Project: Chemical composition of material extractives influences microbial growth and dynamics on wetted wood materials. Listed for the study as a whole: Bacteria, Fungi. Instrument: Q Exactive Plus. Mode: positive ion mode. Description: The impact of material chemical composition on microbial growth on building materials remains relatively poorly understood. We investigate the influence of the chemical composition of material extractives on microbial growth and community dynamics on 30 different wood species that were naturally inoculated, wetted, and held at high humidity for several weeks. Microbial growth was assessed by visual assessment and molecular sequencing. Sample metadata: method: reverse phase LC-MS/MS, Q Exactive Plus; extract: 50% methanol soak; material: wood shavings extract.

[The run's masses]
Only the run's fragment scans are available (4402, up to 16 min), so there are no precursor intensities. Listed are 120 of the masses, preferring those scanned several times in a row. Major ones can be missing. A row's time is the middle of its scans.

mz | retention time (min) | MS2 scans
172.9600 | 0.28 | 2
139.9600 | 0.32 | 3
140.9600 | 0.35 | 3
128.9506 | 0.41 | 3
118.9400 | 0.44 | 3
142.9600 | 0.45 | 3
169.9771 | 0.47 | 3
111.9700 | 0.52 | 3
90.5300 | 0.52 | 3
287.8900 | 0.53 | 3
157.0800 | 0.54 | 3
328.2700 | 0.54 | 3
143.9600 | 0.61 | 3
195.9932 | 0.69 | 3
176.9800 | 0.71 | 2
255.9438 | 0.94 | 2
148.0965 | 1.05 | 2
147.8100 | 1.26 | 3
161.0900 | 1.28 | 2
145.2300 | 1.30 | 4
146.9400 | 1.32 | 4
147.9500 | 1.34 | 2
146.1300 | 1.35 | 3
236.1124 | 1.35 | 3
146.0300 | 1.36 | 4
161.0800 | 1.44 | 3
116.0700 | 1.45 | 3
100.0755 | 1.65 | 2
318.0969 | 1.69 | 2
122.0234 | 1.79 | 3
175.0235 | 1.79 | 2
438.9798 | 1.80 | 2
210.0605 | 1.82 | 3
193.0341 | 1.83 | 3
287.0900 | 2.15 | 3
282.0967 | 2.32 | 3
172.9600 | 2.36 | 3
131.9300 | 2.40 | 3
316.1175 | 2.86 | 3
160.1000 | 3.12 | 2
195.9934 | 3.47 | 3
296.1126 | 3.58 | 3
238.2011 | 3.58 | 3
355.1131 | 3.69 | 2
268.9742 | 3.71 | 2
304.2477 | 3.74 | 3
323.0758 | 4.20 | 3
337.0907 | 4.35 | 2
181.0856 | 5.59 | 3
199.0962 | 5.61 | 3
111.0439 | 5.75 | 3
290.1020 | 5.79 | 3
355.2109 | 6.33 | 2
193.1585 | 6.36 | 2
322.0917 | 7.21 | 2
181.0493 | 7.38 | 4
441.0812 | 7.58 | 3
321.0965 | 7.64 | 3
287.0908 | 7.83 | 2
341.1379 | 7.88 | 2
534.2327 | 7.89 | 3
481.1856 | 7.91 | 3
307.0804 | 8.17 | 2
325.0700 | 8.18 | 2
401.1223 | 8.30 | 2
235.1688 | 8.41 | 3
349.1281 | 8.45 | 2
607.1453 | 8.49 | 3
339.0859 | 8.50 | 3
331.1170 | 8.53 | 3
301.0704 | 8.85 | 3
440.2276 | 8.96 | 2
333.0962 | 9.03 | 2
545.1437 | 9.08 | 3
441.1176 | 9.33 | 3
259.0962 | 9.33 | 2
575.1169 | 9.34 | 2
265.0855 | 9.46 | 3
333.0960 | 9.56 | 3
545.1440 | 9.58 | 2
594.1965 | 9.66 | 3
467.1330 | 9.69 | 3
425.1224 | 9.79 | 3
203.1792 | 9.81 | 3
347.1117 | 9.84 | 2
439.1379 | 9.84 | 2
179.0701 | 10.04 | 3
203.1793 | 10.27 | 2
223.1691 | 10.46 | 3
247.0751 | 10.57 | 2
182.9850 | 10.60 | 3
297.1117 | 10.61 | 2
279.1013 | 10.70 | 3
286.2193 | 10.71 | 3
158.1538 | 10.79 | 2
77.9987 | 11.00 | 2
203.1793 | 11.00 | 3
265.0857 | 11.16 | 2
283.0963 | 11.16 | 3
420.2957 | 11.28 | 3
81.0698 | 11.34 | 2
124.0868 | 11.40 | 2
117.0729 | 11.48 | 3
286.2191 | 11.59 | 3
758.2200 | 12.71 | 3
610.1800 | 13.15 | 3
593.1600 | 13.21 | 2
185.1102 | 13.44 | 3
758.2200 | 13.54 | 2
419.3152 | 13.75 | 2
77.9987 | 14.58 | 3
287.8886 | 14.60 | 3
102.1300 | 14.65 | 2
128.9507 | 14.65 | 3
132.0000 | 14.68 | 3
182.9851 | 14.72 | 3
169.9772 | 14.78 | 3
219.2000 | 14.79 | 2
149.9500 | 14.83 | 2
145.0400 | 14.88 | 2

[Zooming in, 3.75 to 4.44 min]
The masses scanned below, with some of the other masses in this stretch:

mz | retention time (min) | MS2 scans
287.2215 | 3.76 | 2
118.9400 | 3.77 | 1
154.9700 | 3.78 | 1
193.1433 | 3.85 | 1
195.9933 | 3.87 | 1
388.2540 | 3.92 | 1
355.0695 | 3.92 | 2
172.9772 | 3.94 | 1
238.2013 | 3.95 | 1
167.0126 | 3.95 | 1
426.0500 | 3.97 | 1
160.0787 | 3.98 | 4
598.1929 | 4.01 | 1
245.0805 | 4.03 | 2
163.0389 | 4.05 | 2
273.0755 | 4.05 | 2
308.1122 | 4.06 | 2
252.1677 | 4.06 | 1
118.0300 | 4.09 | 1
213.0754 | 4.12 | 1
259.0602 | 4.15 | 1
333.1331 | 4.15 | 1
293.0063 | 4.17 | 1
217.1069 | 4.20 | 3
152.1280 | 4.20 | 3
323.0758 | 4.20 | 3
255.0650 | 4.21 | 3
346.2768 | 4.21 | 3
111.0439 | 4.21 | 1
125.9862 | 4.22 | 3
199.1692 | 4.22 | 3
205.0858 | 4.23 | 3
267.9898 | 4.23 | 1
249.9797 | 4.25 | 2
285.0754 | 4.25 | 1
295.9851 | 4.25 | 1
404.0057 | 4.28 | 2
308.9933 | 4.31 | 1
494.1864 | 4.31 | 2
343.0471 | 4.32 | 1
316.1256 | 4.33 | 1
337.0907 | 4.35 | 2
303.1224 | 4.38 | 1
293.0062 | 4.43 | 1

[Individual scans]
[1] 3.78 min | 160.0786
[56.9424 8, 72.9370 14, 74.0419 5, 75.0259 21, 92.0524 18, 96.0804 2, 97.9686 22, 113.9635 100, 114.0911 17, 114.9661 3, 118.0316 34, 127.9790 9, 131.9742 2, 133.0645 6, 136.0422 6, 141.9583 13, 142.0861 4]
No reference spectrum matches. No formula scored well. Losses from the precursor: C3H6 to 118.0316. Small ions: 114.0911 C6H12NO+.

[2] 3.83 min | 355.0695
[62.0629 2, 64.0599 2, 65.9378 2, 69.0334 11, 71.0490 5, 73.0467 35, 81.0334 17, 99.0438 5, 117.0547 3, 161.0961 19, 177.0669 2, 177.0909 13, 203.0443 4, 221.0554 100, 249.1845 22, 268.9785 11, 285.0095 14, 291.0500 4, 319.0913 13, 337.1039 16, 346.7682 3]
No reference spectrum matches. No formula scored well. Small ions: 81.0334 C5H5O+, 71.0490 C4H7O+, 69.0334 C4H5O+.

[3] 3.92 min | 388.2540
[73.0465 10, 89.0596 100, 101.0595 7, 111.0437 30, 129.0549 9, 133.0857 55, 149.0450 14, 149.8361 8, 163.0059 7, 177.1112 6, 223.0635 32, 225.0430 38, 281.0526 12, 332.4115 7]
[M+NH4]+ of C16H34O9; best candidate, uncertain: Octaethylene glycol, OCCOCCOCCOCCOCCOCCOCCOCCO.
Fragment ions: m/z 177.1112 C8H17O4+ | m/z 149.0450 C5H9O5+ | m/z 133.0857 C6H13O3+ | m/z 129.0549 C6H9O3+ | m/z 111.0437 C6H7O2+ | m/z 101.0595 C5H9O2+ | m/z 89.0596 C4H9O2+
Candidates for C16H34O9 [M+NH4]+, with the chance of each: Octaethylene glycol, OCCOCCOCCOCCOCCOCCOCCOCCO, p=0.58 | not listed, p=0.42

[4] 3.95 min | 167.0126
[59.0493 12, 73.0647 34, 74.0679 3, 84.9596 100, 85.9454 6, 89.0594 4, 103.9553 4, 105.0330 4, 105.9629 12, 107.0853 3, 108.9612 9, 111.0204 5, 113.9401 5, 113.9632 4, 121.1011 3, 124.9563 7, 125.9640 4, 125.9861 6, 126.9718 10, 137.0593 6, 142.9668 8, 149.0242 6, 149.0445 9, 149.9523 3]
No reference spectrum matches. No formula scored well. Small ions: 59.0493 C3H7O+.

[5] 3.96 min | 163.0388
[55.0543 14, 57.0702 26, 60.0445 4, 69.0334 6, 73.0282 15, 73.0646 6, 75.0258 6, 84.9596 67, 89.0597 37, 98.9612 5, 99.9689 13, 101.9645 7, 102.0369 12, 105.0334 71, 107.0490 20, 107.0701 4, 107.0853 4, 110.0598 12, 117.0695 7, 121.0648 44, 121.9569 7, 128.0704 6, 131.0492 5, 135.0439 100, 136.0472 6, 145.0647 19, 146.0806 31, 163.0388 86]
The ion is C9H7O3+.

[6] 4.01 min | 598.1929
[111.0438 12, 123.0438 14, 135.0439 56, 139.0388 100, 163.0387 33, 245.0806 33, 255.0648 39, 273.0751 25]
C30H32NO12+; most likely C30H28O12 as [M+NH4]+. No structure assigned.
Fragment ions: m/z 273.0751 C15H13O5+ | m/z 255.0648 C15H11O4+ | m/z 245.0806 C14H13O4+ | m/z 163.0387 C9H7O3+ | m/z 139.0388 C7H7O3+ | m/z 135.0439 C8H7O2+ | m/z 123.0438 C7H7O2+ | m/z 111.0438 C6H7O2+

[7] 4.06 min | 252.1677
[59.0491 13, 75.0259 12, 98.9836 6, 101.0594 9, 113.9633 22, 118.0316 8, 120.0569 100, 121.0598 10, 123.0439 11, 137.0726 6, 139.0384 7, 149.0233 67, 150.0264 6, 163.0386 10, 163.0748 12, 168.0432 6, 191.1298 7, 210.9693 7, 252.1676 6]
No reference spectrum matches. No formula scored well. Small ions: 101.0594 C5H9O2+, 59.0491 C3H7O+.

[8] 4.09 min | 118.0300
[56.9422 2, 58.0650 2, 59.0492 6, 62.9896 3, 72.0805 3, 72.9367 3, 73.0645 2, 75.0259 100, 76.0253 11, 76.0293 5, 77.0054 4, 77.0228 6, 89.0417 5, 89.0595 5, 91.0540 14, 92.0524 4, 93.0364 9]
Tentative composition C4H8NOS+.
Fragment ions: m/z 77.0054 C2H5OS+ loss of C2H3N | m/z 75.0259 C3H7S+ loss of HNCO | m/z 59.0492 C3H7O+ loss of CHNS

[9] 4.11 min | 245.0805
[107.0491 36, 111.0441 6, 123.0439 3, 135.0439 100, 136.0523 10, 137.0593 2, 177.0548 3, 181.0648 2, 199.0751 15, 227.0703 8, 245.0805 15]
piceatannol, C14H12O4, [M+H]+, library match (level 2). SMILES Oc1cc(O)cc(C=Cc2ccc(O)c(O)c2)c1.
Fragment ions: m/z 245.0805 C14H13O4+ precursor | m/z 227.0703 C14H11O3+ loss of H2O | m/z 199.0751 C13H11O2+ loss of CH2O2 | m/z 181.0648 C13H9O+ loss of CH2O2 + H2O | m/z 137.0593 C8H9O2+ | m/z 136.0523 C8H8O2+• | m/z 135.0439 C8H7O2+ | m/z 123.0439 C7H7O2+ | m/z 111.0441 C6H7O2+ | m/z 107.0491 C7H7O+

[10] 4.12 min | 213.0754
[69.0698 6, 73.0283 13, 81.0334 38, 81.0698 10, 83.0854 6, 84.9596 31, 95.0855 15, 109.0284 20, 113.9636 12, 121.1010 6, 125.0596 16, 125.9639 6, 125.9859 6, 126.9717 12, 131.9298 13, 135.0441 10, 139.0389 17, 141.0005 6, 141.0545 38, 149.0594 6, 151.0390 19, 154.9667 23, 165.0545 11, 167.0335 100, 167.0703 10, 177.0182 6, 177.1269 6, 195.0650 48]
C10H13O5+; most likely C10H12O5 as [M+H]+. No structure assigned. Class: Organooxygen compounds.
Fragment ions: m/z 195.0650 C10H11O4+ loss of H2O | m/z 167.0703 C9H11O3+ loss of CH2O2 | m/z 167.0335 C8H7O4+ loss of C2H6O | m/z 165.0545 C9H9O3+ loss of CH4O2 | m/z 151.0390 C8H7O3+ loss of C2H6O2 | m/z 149.0594 C9H9O2+ loss of CH2O2 + H2O | m/z 141.0545 C7H9O3+ loss of C3H4O2 | m/z 139.0389 C7H7O3+ loss of C3H6O2 | m/z 135.0441 C8H7O2+ loss of C2H6O3 | m/z 125.0596 C7H9O2+ loss of C3H4O3 | m/z 109.0284 C6H5O2+ | m/z 95.0855 C7H11+ | m/z 83.0854 C6H11+ | m/z 81.0698 C6H9+ | m/z 81.0334 C5H5O+ | m/z 73.0283 C3H5O2+ | m/z 69.0698 C5H9+

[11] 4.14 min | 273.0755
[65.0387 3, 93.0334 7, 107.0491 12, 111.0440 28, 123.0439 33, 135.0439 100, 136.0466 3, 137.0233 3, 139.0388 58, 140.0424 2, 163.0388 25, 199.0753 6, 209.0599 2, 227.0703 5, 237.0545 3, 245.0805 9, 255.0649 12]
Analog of Dihydrodaidzein (O=C1c2ccc(O)cc2OCC1c1ccc(O)cc1); mass difference +15.9949, +O. (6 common, 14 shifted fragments) Likely C15H12O5, observed as [M+H]+. Probably an extra oxygen (hydroxylated or oxidized form); the site is not known. The formula is firmer than the structure.
Fragment ions: m/z 255.0649 C15H11O4+ loss of H2O | m/z 245.0805 C14H13O4+ loss of CO | m/z 227.0703 C14H11O3+ loss of CH2O2 | m/z 209.0599 C14H9O2+ loss of CH2O2 + H2O | m/z 199.0753 C13H11O2+ loss of C2H2O3 | m/z 163.0388 C9H7O3+ | m/z 139.0388 C7H7O3+ | m/z 137.0233 C7H5O3+ | m/z 135.0439 C8H7O2+ | m/z 123.0439 C7H7O2+ | m/z 111.0440 C6H7O2+ | m/z 107.0491 C7H7O+ | m/z 93.0334 C6H5O+

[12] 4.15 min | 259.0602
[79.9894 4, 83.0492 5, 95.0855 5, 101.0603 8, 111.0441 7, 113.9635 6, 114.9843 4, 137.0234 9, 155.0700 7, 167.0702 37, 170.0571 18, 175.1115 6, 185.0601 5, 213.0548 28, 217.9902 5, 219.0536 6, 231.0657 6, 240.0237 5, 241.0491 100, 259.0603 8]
The ion is C14H11O5+.
Fragment ions: m/z 259.0603 C14H11O5+ precursor | m/z 241.0491 C14H9O4+ loss of H2O | m/z 231.0657 C13H11O4+ loss of CO | m/z 213.0548 C13H9O3+ loss of CH2O2 | m/z 185.0601 C12H9O2+ loss of C2H2O3 | m/z 137.0234 C7H5O3+ | m/z 111.0441 C6H7O2+

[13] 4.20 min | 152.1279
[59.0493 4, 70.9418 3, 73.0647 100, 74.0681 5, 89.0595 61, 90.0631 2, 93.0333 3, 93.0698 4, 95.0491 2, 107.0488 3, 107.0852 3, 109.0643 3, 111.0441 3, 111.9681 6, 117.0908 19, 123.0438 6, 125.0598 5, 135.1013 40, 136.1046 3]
[M+NH4]+ of C6H14O3; best candidate, uncertain: 2-(2-Ethoxyethoxy)ethanol, CCOCCOCCO. Class: Organooxygen compounds.
Fragment ions: m/z 135.1013 C6H15O3+ loss of NH3 | m/z 117.0908 C6H13O2+ loss of H2O + NH3 | m/z 89.0595 C4H9O2+ | m/z 73.0647 C4H9O+
Candidates for C6H14O3 [M+NH4]+, with the chance of each: 2-(2-Ethoxyethoxy)ethanol, CCOCCOCCO, p=0.50 | not listed, p=0.50

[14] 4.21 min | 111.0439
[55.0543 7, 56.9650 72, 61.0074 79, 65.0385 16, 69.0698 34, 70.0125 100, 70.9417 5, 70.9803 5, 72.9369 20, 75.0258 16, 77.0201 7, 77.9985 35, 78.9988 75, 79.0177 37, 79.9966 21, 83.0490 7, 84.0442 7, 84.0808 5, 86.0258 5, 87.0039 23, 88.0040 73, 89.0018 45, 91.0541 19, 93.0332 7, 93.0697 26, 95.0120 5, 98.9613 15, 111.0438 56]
C6H7O2+; most likely C6H6O2 as [M+H]+. No structure assigned. Some main peaks are unassigned, so the spectrum may be mixed.

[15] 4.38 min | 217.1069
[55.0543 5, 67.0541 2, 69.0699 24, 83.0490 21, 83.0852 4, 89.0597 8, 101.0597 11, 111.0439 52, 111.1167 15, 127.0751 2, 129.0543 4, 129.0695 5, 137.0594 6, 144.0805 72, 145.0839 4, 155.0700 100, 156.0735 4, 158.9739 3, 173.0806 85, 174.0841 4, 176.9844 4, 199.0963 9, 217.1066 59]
[M+H]+ of C10H16O5; best candidate, uncertain: Lactone G (AA-DEG), O=C1CCCCC(=O)OCCOCCO1.
Fragment ions: m/z 217.1066 C10H17O5+ precursor | m/z 199.0963 C10H15O4+ loss of H2O | m/z 173.0806 C8H13O4+ loss of C2H4O | m/z 155.0700 C8H11O3+ loss of C2H6O2 | m/z 137.0594 C8H9O2+ | m/z 111.1167 C8H15+ | m/z 111.0439 C6H7O2+ | m/z 101.0597 C5H9O2+ | m/z 89.0597 C4H9O2+ | m/z 83.0490 C5H7O+ | m/z 69.0699 C5H9+ | m/z 55.0543 C4H7+
Candidates for C10H16O5 [M+H]+, with the chance of each: Lactone G (AA-DEG), O=C1CCCCC(=O)OCCOCCO1, p=0.60 | not listed, p=0.40

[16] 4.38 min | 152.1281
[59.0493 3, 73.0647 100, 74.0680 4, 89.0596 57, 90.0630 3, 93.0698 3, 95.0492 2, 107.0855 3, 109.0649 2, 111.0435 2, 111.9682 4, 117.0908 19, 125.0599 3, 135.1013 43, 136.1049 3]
[M+NH4]+ of C6H14O3; best candidate, uncertain: 2-(2-Ethoxyethoxy)ethanol, CCOCCOCCO. Class: Organooxygen compounds.
Fragment ions: m/z 135.1013 C6H15O3+ loss of NH3 | m/z 117.0908 C6H13O2+ loss of H2O + NH3 | m/z 89.0596 C4H9O2+ | m/z 73.0647 C4H9O+
Candidates for C6H14O3 [M+NH4]+, with the chance of each: 2-(2-Ethoxyethoxy)ethanol, CCOCCOCCO, p=0.50 | not listed, p=0.50

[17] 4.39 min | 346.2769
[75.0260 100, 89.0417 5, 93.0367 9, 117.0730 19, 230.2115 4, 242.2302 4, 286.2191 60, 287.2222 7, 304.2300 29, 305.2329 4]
Level 4: C19H39NO2S | [M+H]+.
Fragment ions: m/z 304.2300 C16H34NO2S+ loss of C3H6 | m/z 286.2191 C16H32NOS+ loss of C3H8O | m/z 230.2115 C13H28NO2+ | m/z 117.0730 C6H13S+ | m/z 93.0367 C3H9OS+ | m/z 89.0417 C4H9S+ | m/z 75.0260 C3H7S+

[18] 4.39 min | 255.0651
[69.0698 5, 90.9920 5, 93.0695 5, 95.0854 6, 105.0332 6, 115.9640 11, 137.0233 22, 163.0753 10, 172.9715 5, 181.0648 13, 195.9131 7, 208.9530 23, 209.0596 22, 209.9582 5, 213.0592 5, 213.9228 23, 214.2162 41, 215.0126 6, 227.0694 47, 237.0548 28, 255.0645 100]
The ion is C15H11O4+.

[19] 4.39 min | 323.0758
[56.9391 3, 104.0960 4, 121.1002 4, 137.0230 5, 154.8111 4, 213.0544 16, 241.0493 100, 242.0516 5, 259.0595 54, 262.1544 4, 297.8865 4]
C15H15O8+; most likely C15H14O8 as [M+H]+. No structure assigned.
Fragment ions: m/z 259.0595 C14H11O5+ loss of CH2O2 + H2O | m/z 241.0493 C14H9O4+ | m/z 213.0544 C13H9O3+ | m/z 137.0230 C7H5O3+

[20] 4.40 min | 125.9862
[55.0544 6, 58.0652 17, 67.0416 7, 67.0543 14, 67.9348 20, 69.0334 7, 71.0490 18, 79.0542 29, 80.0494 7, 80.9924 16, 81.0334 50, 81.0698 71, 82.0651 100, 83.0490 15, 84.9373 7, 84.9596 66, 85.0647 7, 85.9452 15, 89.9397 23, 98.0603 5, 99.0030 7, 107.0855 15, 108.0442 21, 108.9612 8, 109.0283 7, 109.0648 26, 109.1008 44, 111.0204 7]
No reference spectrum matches. No formula scored well.

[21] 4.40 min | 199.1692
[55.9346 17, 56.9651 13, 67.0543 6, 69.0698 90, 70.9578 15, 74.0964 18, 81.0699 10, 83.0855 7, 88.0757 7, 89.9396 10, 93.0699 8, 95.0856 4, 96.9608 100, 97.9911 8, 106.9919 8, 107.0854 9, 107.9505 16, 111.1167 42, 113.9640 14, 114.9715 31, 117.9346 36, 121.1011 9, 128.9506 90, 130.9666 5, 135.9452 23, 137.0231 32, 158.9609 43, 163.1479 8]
C12H23O2+; most likely C12H22O2 as [M+H]+. No structure assigned. Some main peaks are unassigned, so the spectrum may be mixed.

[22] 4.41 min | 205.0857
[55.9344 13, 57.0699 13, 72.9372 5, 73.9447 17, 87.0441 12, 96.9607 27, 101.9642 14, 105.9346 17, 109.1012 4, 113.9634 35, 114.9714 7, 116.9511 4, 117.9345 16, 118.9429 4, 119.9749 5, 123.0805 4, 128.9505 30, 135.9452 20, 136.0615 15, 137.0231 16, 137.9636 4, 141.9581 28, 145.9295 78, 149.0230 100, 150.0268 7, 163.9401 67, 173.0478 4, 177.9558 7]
Tentative composition C12H13O3+. Some main peaks are unassigned, so the spectrum may be mixed.

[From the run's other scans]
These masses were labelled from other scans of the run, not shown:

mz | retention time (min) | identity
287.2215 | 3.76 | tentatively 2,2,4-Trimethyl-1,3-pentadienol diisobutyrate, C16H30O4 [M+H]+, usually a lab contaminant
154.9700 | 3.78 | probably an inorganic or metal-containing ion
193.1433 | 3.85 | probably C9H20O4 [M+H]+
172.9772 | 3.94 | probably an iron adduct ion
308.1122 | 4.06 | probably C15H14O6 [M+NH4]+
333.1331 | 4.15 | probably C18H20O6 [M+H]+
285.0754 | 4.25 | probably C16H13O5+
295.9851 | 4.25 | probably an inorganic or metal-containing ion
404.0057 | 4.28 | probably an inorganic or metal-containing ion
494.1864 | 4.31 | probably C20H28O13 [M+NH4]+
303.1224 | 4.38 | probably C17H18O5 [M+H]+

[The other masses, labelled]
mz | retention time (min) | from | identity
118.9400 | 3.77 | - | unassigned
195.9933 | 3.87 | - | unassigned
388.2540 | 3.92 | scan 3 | tentatively Octaethylene glycol, C16H34O9 [M+NH4]+, usually a lab contaminant
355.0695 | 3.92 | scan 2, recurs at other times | unassigned (perhaps background, or a peak's tail)
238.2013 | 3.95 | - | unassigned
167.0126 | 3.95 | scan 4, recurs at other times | unassigned (perhaps background, or a peak's tail)
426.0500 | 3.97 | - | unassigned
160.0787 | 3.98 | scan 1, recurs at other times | unassigned (perhaps background, or a peak's tail)
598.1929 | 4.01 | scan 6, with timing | probably [2M+NH4]+ of the molecule that gives 308.1122 (C15H14O6)
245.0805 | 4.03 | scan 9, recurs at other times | putatively piceatannol, C14H12O4 [M+H]+ (perhaps background, or a peak's tail)
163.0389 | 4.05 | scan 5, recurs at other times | probably C9H7O3+ (perhaps background, or a peak's tail)
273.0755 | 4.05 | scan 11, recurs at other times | probably C15H12O5 [M+H]+ (perhaps background, or a peak's tail)
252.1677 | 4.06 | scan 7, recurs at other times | unassigned (perhaps background, or a peak's tail)
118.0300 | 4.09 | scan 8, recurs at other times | tentatively C4H8NOS+ (perhaps background, or a peak's tail)
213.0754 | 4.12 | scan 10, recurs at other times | probably C10H12O5 [M+H]+ (perhaps background, or a peak's tail)
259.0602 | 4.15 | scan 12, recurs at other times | C14H11O5+ (perhaps background, or a peak's tail)
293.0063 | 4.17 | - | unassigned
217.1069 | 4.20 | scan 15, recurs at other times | tentatively Lactone G (AA-DEG), C10H16O5 [M+H]+, usually a lab contaminant (perhaps background, or a peak's tail)
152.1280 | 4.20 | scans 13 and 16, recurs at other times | tentatively 2-(2-Ethoxyethoxy)ethanol, C6H14O3 [M+NH4]+, usually a lab contaminant (perhaps background, or a peak's tail)
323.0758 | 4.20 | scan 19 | probably C15H14O8 [M+H]+
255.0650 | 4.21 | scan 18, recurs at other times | probably C15H11O4+ (perhaps background, or a peak's tail)
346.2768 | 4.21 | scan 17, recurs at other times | probably C19H39NO2S [M+H]+ (perhaps background, or a peak's tail)
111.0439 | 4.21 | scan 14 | probably C6H6O2 [M+H]+ (the spectrum may be mixed)
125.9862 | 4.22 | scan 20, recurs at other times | unassigned (perhaps background, or a peak's tail)
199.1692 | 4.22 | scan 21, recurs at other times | probably C12H22O2 [M+H]+ (the spectrum may be mixed) (perhaps background, or a peak's tail)
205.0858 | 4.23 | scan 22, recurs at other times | tentatively C12H13O3+ (the spectrum may be mixed) (perhaps background, or a peak's tail)
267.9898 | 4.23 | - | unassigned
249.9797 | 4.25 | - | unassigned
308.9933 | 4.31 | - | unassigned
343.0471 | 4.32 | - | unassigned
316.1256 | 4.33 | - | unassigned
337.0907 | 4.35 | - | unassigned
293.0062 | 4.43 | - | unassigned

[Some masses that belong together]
- At 4.06 min, 2 masses probably come from one molecule, C15H14O6: 308.1122 [M+NH4]+ and 598.1929 [2M+NH4]+.